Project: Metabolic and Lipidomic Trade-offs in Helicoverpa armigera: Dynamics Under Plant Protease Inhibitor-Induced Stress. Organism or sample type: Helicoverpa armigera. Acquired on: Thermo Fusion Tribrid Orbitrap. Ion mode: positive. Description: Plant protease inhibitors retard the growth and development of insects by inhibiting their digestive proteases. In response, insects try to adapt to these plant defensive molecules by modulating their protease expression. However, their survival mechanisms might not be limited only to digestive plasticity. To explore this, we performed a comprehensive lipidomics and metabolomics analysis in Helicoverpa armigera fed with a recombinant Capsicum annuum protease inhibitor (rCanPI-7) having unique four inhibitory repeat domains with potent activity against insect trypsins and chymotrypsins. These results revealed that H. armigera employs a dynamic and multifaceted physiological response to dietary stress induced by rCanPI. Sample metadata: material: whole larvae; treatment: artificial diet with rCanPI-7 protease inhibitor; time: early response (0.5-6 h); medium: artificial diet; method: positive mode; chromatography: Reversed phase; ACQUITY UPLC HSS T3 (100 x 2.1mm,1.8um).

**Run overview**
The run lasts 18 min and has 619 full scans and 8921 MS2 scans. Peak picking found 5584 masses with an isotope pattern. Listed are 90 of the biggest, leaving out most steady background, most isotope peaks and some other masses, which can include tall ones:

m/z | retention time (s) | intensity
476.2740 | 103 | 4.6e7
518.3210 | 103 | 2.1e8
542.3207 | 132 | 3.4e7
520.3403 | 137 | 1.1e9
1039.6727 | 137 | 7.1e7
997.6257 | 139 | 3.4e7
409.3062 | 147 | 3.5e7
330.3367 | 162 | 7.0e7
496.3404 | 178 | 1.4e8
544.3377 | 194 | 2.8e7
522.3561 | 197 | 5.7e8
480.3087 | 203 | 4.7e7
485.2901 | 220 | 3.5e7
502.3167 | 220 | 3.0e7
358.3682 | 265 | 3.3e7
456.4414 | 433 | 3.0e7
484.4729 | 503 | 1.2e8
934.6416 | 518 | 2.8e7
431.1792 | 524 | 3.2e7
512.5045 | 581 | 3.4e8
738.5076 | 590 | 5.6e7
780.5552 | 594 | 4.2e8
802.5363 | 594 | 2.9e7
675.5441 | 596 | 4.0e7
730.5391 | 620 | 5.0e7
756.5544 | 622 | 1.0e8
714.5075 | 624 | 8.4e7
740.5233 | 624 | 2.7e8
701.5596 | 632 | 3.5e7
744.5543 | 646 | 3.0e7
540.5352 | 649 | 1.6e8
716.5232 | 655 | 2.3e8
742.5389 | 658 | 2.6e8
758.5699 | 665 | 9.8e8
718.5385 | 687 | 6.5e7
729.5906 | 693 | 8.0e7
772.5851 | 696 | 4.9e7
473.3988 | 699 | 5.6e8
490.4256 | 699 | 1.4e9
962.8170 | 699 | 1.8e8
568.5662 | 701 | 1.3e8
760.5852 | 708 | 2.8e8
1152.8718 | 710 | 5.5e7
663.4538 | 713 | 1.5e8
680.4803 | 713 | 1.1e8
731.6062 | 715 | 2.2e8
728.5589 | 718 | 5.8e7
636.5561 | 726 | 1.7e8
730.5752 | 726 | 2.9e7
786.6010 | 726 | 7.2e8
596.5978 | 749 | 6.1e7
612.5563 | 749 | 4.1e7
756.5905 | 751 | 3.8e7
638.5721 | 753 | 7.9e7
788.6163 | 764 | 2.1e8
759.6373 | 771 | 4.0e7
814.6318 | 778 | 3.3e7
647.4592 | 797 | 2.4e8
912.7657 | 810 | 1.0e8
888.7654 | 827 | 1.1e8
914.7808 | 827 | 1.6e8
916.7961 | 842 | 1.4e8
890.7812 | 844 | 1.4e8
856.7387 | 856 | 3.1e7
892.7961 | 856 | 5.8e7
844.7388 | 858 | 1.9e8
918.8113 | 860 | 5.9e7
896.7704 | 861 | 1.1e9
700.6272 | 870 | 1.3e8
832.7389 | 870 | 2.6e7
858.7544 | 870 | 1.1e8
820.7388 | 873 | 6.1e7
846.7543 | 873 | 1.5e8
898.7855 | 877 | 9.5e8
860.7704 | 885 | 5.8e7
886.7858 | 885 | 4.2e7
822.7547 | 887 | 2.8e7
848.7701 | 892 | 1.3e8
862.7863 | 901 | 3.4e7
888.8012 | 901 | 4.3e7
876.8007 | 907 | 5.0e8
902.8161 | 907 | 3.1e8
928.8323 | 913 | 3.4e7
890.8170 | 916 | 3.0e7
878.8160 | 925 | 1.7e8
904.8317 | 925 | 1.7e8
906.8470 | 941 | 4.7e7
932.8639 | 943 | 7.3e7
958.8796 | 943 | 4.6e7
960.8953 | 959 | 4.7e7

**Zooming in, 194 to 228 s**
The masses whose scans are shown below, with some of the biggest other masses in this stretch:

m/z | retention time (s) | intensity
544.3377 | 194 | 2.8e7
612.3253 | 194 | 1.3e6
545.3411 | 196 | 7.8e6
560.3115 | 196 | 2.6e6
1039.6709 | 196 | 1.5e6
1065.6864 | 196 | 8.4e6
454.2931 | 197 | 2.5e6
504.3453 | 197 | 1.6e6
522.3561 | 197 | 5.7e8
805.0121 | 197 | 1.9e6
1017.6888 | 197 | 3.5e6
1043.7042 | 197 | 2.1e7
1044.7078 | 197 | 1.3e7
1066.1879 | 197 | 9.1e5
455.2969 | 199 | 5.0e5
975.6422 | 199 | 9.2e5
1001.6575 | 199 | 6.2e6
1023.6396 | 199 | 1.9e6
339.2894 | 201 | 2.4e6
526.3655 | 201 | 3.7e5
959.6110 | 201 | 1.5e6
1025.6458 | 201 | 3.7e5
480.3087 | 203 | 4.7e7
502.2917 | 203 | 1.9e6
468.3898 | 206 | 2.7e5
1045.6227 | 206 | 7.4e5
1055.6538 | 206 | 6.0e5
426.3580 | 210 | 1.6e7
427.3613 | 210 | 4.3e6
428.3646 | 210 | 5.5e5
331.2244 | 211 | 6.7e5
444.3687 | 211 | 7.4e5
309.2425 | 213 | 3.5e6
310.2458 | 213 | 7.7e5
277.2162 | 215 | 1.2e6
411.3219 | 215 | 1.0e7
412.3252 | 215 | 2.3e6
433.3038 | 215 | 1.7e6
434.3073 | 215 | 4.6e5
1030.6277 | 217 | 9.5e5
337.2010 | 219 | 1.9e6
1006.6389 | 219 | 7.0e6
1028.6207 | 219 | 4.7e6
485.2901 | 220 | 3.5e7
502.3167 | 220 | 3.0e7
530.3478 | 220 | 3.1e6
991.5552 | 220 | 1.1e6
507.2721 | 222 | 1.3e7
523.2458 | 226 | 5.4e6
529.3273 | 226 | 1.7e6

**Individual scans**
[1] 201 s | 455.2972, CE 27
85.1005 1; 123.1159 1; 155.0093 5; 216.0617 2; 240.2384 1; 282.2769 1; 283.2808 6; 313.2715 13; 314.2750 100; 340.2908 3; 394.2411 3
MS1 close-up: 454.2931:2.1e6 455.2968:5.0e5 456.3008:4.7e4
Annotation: Composition C21H45NO7P+; not identified further. The selected precursor is its M+1 isotope peak.

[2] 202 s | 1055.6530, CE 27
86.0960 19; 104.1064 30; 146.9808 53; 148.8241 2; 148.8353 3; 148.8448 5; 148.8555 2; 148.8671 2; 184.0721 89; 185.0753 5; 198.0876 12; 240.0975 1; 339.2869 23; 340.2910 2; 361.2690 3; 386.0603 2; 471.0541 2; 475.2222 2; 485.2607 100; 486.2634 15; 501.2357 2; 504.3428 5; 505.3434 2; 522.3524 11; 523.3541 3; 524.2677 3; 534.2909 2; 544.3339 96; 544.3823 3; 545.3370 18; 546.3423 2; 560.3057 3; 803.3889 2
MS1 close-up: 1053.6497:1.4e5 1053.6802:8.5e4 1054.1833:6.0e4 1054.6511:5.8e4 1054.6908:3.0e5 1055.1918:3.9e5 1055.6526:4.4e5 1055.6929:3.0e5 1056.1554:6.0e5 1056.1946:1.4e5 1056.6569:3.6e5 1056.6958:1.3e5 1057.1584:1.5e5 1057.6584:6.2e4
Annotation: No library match. No confident formula. Fragments with one fitting formula: 104.1064 C5H14NO+, 86.0960 C5H12N+. The spectrum may be mixed.

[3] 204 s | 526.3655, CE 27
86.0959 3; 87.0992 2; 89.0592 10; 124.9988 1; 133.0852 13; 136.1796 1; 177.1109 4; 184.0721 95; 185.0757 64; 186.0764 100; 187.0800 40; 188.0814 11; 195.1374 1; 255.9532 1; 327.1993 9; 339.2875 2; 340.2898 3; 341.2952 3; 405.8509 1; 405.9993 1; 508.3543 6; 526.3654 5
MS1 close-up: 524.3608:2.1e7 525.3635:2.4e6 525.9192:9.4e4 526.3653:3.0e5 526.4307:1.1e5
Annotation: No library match. No confident formula. Fragments with one fitting formula: 133.0852 C6H13O3+, 89.0592 C4H9O2+.

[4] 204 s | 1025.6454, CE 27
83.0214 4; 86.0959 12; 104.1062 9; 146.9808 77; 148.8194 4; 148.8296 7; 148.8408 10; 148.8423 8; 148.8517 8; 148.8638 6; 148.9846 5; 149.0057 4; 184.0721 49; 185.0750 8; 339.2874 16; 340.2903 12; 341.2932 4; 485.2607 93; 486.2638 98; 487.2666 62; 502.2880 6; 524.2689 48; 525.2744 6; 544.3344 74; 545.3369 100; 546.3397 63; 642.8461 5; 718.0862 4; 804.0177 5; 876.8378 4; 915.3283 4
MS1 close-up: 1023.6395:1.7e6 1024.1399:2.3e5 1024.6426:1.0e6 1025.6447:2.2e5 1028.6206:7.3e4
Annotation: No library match. No confident formula. Fragments with one fitting formula: 104.1062 C5H14NO+, 86.0959 C5H12N+.

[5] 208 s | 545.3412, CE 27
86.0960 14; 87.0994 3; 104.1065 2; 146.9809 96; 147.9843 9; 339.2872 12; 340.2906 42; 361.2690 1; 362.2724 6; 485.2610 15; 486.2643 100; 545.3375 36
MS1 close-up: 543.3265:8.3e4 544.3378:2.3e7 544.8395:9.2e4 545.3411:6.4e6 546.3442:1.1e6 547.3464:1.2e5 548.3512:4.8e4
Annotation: Composition C26H52NNaO7P+; not identified further. The selected precursor is its M+1 isotope peak.

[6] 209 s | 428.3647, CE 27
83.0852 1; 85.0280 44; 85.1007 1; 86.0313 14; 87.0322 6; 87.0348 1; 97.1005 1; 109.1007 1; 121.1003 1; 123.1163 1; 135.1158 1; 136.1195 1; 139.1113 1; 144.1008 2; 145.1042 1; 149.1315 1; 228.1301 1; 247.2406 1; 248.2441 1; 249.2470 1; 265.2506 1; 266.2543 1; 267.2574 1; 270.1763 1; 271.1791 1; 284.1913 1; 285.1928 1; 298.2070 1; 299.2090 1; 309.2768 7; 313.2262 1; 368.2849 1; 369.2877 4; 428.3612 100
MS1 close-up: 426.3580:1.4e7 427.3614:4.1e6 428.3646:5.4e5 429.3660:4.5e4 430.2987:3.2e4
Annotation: Ion formula probably C25H48NO4+. The selected precursor is its M+2 isotope peak. (p = 0.65)

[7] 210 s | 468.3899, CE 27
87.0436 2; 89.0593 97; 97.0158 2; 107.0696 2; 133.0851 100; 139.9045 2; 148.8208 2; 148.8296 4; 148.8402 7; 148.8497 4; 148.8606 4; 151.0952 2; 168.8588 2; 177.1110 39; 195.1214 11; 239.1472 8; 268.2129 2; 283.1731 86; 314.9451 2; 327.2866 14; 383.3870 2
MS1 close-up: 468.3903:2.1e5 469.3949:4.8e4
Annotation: Likely formula C24H50O7 ([M+NH4]+, ion C24H54NO7+). (p = 0.83).
Peak formulas, by exact mass: 195.1214 = C8H19O5+; 239.1472 = C10H23O6+; 283.1731 = C12H27O7+
Candidates for C24H50O7 [M+NH4]+, with the chance of each: Hexaethylene glycol monododecyl ether, CCCCCCCCCCCCOCCOCCOCCOCCOCCOCCO 0.38; CCCCCCCCCCC(C)OCCOCCOCCOCCOCCOCCO (in silico) 0.05; other 0.57

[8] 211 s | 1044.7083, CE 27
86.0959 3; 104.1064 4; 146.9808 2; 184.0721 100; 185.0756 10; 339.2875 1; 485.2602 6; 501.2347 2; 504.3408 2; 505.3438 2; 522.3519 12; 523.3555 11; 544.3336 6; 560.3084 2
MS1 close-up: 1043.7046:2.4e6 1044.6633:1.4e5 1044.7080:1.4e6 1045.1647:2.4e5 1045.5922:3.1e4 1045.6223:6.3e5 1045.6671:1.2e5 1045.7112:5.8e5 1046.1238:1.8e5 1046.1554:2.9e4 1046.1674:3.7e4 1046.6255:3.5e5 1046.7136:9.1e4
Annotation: Composition C52H105N2O14P2+; not identified further. The selected precursor is its M+1 isotope peak. (p = 0.97)

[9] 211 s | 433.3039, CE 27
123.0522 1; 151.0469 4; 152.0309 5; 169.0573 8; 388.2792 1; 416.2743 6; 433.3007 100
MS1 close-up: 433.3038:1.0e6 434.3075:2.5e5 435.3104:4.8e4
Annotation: Probably FA 18:1 amide of glutamine, C23H42N2O4, as [M+Na]+. (p = 0.75).
Peak formulas, by exact mass: 123.0522 = C4H8N2NaO+; 151.0469 = C5H8N2NaO2+; 152.0309 = C5H7NNaO3+; 169.0573 = C5H10N2NaO3+; 388.2792 = C22H39NNaO3+; 416.2743 = C23H39NNaO4+; 433.3007 = C23H42N2NaO4+ (precursor)

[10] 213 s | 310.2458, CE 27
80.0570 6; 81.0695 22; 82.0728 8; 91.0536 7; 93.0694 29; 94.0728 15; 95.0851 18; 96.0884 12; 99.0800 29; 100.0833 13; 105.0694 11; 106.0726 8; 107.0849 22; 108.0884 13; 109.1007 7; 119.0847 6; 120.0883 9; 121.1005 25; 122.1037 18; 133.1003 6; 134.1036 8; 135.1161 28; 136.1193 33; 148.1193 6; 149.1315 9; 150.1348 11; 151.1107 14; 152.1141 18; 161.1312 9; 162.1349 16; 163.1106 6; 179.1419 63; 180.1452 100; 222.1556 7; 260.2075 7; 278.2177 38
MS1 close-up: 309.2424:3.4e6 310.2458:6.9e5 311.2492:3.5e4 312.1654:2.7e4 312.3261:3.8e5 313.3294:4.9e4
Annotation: Composition C19H33O3+; not identified further. The selected precursor is its M+1 isotope peak.

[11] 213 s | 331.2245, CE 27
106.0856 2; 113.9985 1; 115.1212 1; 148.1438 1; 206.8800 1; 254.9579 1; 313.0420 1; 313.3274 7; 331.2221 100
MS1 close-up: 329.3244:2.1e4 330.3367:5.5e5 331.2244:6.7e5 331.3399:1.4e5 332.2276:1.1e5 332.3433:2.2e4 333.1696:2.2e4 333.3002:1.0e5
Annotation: Composition C19H32NaO3+; not identified further. Another ion of the same compound would help confirm this.

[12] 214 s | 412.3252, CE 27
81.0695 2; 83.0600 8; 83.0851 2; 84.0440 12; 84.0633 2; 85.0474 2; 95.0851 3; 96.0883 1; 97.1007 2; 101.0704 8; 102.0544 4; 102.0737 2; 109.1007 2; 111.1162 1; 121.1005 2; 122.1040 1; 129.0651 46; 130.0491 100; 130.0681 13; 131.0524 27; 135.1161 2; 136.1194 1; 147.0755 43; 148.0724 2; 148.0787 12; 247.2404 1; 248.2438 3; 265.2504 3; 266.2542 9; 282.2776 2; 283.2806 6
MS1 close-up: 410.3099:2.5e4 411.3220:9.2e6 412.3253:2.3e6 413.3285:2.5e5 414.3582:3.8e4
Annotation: Likely formula C23H42N2O4 ([M+H]+, ion C23H43N2O4+). The selected precursor is its M+1 isotope peak. (p = 0.92)

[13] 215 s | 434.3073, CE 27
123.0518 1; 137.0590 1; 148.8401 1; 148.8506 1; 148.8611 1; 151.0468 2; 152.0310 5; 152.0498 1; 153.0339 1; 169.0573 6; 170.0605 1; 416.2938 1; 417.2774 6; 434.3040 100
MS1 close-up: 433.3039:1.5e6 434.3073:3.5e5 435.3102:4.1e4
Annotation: A weak lead: FA 18:1 amide of glutamine, C23H42N2O4, [M+Na]+. The selected precursor is its M+1 isotope peak. (p = 0.70)

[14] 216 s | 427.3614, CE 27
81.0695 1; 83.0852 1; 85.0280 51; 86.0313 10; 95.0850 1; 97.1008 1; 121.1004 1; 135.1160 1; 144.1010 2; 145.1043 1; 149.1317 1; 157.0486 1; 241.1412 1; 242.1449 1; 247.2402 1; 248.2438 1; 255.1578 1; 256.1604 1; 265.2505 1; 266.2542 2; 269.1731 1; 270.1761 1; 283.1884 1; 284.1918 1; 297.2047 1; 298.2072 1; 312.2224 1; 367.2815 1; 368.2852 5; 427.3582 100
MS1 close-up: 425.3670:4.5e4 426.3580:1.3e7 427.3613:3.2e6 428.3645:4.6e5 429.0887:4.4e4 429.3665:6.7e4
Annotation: Composition C25H48NO4+; not identified further. The selected precursor is its M+1 isotope peak. (p = 0.98)

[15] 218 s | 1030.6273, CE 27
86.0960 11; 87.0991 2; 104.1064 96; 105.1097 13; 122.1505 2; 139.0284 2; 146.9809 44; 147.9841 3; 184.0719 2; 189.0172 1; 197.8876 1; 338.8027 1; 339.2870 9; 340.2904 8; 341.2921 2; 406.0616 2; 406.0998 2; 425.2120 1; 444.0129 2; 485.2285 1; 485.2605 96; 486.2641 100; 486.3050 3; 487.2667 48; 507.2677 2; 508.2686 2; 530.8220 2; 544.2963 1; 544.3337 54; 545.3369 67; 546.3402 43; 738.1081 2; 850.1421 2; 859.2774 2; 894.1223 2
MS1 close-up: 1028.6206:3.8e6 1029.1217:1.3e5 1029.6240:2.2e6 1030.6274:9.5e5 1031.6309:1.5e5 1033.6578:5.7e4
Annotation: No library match. No confident formula. Fragments with one fitting formula: 104.1064 C5H14NO+, 86.0960 C5H12N+.

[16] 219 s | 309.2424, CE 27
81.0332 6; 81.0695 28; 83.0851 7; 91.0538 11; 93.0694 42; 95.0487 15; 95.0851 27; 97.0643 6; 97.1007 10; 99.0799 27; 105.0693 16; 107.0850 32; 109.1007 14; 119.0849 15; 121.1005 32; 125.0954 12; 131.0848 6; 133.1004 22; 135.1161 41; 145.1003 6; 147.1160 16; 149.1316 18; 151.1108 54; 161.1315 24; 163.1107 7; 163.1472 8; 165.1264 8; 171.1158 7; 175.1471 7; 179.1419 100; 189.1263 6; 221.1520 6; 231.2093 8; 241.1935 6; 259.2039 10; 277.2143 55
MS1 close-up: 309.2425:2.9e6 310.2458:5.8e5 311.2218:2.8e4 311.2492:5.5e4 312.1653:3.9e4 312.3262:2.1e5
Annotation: Probably FA 18:3;O methyl ester, C19H32O3, as [M+H]+. (p = 0.74).
Peak formulas, by exact mass: 81.0332 = C5H5O+; 81.0695 = C6H9+; 83.0851 = C6H11+; 91.0538 = C7H7+; 93.0694 = C7H9+; 95.0487 = C6H7O+; 95.0851 = C7H11+; 97.0643 = C6H9O+; 97.1007 = C7H13+; 99.0799 = C6H11O+; 105.0693 = C8H9+; 107.0850 = C8H11+; 109.1007 = C8H13+; 119.0849 = C9H11+; 121.1005 = C9H13+; 125.0954 = C8H13O+; 131.0848 = C10H11+; 133.1004 = C10H13+; 135.1161 = C10H15+; 145.1003 = C11H13+; 147.1160 = C11H15+; 149.1316 = C11H17+; 151.1108 = C10H15O+; 161.1315 = C12H17+; 163.1107 = C11H15O+; 163.1472 = C12H19+; 165.1264 = C11H17O+; 175.1471 = C13H19+; 179.1419 = C12H19O+; 221.1520 = C14H21O2+; 231.2093 = C17H27+; 241.1935 = C18H25+; 259.2039 = C18H27O+; 277.2143 = C18H29O2+

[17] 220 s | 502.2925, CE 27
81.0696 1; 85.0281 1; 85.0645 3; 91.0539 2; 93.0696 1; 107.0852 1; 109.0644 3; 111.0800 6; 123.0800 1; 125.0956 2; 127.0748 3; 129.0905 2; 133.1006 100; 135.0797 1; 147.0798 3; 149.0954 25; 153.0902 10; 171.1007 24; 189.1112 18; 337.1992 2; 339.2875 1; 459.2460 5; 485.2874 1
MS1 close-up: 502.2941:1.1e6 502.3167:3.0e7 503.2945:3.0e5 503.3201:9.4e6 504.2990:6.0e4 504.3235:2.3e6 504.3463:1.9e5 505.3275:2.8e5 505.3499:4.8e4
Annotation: Likely formula C23H46NO7P ([M+Na]+, ion C23H46NNaO7P+). This scan alone may not settle the call. (p = 0.88) The spectrum may be mixed.
Peak formulas, by exact mass: 111.0800 = C7H11O+; 133.1006 = C10H13+; 149.0954 = C10H13O+; 153.0902 = C9H13O2+; 171.1007 = C9H15O3+; 189.1112 = C9H17O4+; 459.2460 = C21H41NaO7P+

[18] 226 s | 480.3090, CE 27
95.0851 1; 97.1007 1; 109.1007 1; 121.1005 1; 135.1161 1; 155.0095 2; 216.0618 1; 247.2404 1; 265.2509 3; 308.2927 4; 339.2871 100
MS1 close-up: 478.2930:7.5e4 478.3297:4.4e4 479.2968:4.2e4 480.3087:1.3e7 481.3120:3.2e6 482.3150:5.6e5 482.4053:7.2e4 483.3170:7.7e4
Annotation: Appears at about the same time as scan 17, and the two masses fit one molecule, C23H46NO7P, as [M+Na]+ there and [M+H]+ here. LPE 18:1, C23H46NO7P, [M+H]+; lysophosphatidylethanolamine by its class-specific fragments.
Peak formulas, by exact mass: 308.2927 = C20H38NO+; 339.2871 = C21H39O3+

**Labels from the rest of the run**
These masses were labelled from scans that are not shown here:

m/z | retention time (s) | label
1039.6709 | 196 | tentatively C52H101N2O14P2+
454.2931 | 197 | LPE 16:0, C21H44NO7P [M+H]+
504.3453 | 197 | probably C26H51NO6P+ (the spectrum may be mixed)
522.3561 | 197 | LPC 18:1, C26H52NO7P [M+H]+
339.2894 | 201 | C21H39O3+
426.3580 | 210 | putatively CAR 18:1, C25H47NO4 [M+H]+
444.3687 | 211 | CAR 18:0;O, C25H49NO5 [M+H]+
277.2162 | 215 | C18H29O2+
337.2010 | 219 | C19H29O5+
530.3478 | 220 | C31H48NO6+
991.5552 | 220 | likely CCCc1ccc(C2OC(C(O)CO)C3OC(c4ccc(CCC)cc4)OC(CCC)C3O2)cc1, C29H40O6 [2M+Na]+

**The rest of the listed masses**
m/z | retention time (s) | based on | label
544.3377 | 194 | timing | probably [M+Na]+ of the molecule that gives 522.3561 (LPC 18:1)
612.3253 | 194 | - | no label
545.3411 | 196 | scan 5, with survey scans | probably an isotope peak of 544.3377
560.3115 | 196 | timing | probably [M+K]+ of the molecule that gives 522.3561 (LPC 18:1)
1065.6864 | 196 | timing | probably [2M+Na]+ of the molecule that gives 522.3561 (LPC 18:1)
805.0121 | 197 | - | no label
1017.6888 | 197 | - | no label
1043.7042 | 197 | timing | probably [2M+H]+ of the molecule that gives 522.3561 (LPC 18:1)
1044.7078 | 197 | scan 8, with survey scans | probably an isotope peak of 1043.7042
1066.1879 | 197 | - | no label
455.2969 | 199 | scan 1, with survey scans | probably an isotope peak of 454.2931
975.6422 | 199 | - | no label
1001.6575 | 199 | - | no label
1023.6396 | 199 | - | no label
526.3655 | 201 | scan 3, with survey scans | probably an isotope peak of 522.3561
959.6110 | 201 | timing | probably [2M+H]+ of the molecule that gives 480.3087 (LPE 18:1)
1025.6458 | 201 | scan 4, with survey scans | probably an isotope peak of 1023.6396
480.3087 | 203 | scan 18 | LPE 18:1, C23H46NO7P [M+H]+
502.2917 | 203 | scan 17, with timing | probably [M+Na]+ of the molecule that gives 480.3087 (LPE 18:1)
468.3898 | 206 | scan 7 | probably C24H50O7 [M+NH4]+
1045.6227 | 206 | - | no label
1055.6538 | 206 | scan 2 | no label
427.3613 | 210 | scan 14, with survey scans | probably an isotope peak of 426.3580
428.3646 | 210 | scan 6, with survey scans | probably an isotope peak of 426.3580
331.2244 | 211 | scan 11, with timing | probably [M+Na]+ of the molecule that gives 309.2425 (likely FA 18:3;O methyl ester)
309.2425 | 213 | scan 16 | likely FA 18:3;O methyl ester, C19H32O3 [M+H]+
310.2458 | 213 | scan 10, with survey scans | probably an isotope peak of 309.2425
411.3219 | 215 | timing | probably [M+H]+ of the molecule that gives 433.3038 (likely FA 18:1 amide of glutamine)
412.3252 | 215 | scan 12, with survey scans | probably an isotope peak of 411.3219
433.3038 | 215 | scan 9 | likely FA 18:1 amide of glutamine, C23H42N2O4 [M+Na]+
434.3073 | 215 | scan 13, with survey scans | probably an isotope peak of 433.3038
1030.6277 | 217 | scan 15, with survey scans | probably an isotope peak of 1028.6207
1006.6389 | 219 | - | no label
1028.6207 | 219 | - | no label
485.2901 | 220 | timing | probably [M+H]+ of the molecule that gives 991.5552 (C29H40O6)
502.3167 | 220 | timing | probably [M+NH4]+ of the molecule that gives 991.5552 (C29H40O6)
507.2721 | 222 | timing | probably [M+Na]+ of the molecule that gives 991.5552 (C29H40O6)
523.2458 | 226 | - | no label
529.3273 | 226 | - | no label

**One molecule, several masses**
- At 197 s, 5 masses probably come from one molecule, LPC 18:1 (C26H52NO7P): 522.3561 [M+H]+, 544.3377 [M+Na]+, 560.3115 [M+K]+, 1043.7042 [2M+H]+ and 1065.6864 [2M+Na]+.
- At 203 s, 3 masses probably come from one molecule, LPE 18:1 (C23H46NO7P): 480.3087 [M+H]+, 502.2917 [M+Na]+ and 959.6110 [2M+H]+.
- At 213 s, 2 masses probably come from one molecule, likely FA 18:3;O methyl ester (C19H32O3): 309.2425 [M+H]+ and 331.2244 [M+Na]+.
- At 215 s, 2 masses probably come from one molecule, likely FA 18:1 amide of glutamine (C23H42N2O4): 433.3038 [M+Na]+ and 411.3219 [M+H]+.
- At 220 s, 4 masses probably come from one molecule, likely CCCc1ccc(C2OC(C(O)CO)C3OC(c4ccc(CCC)cc4)OC(CCC)C3O2)cc1 (C29H40O6): 991.5552 [2M+Na]+, 485.2901 [M+H]+, 507.2721 [M+Na]+ and 502.3167 [M+NH4]+.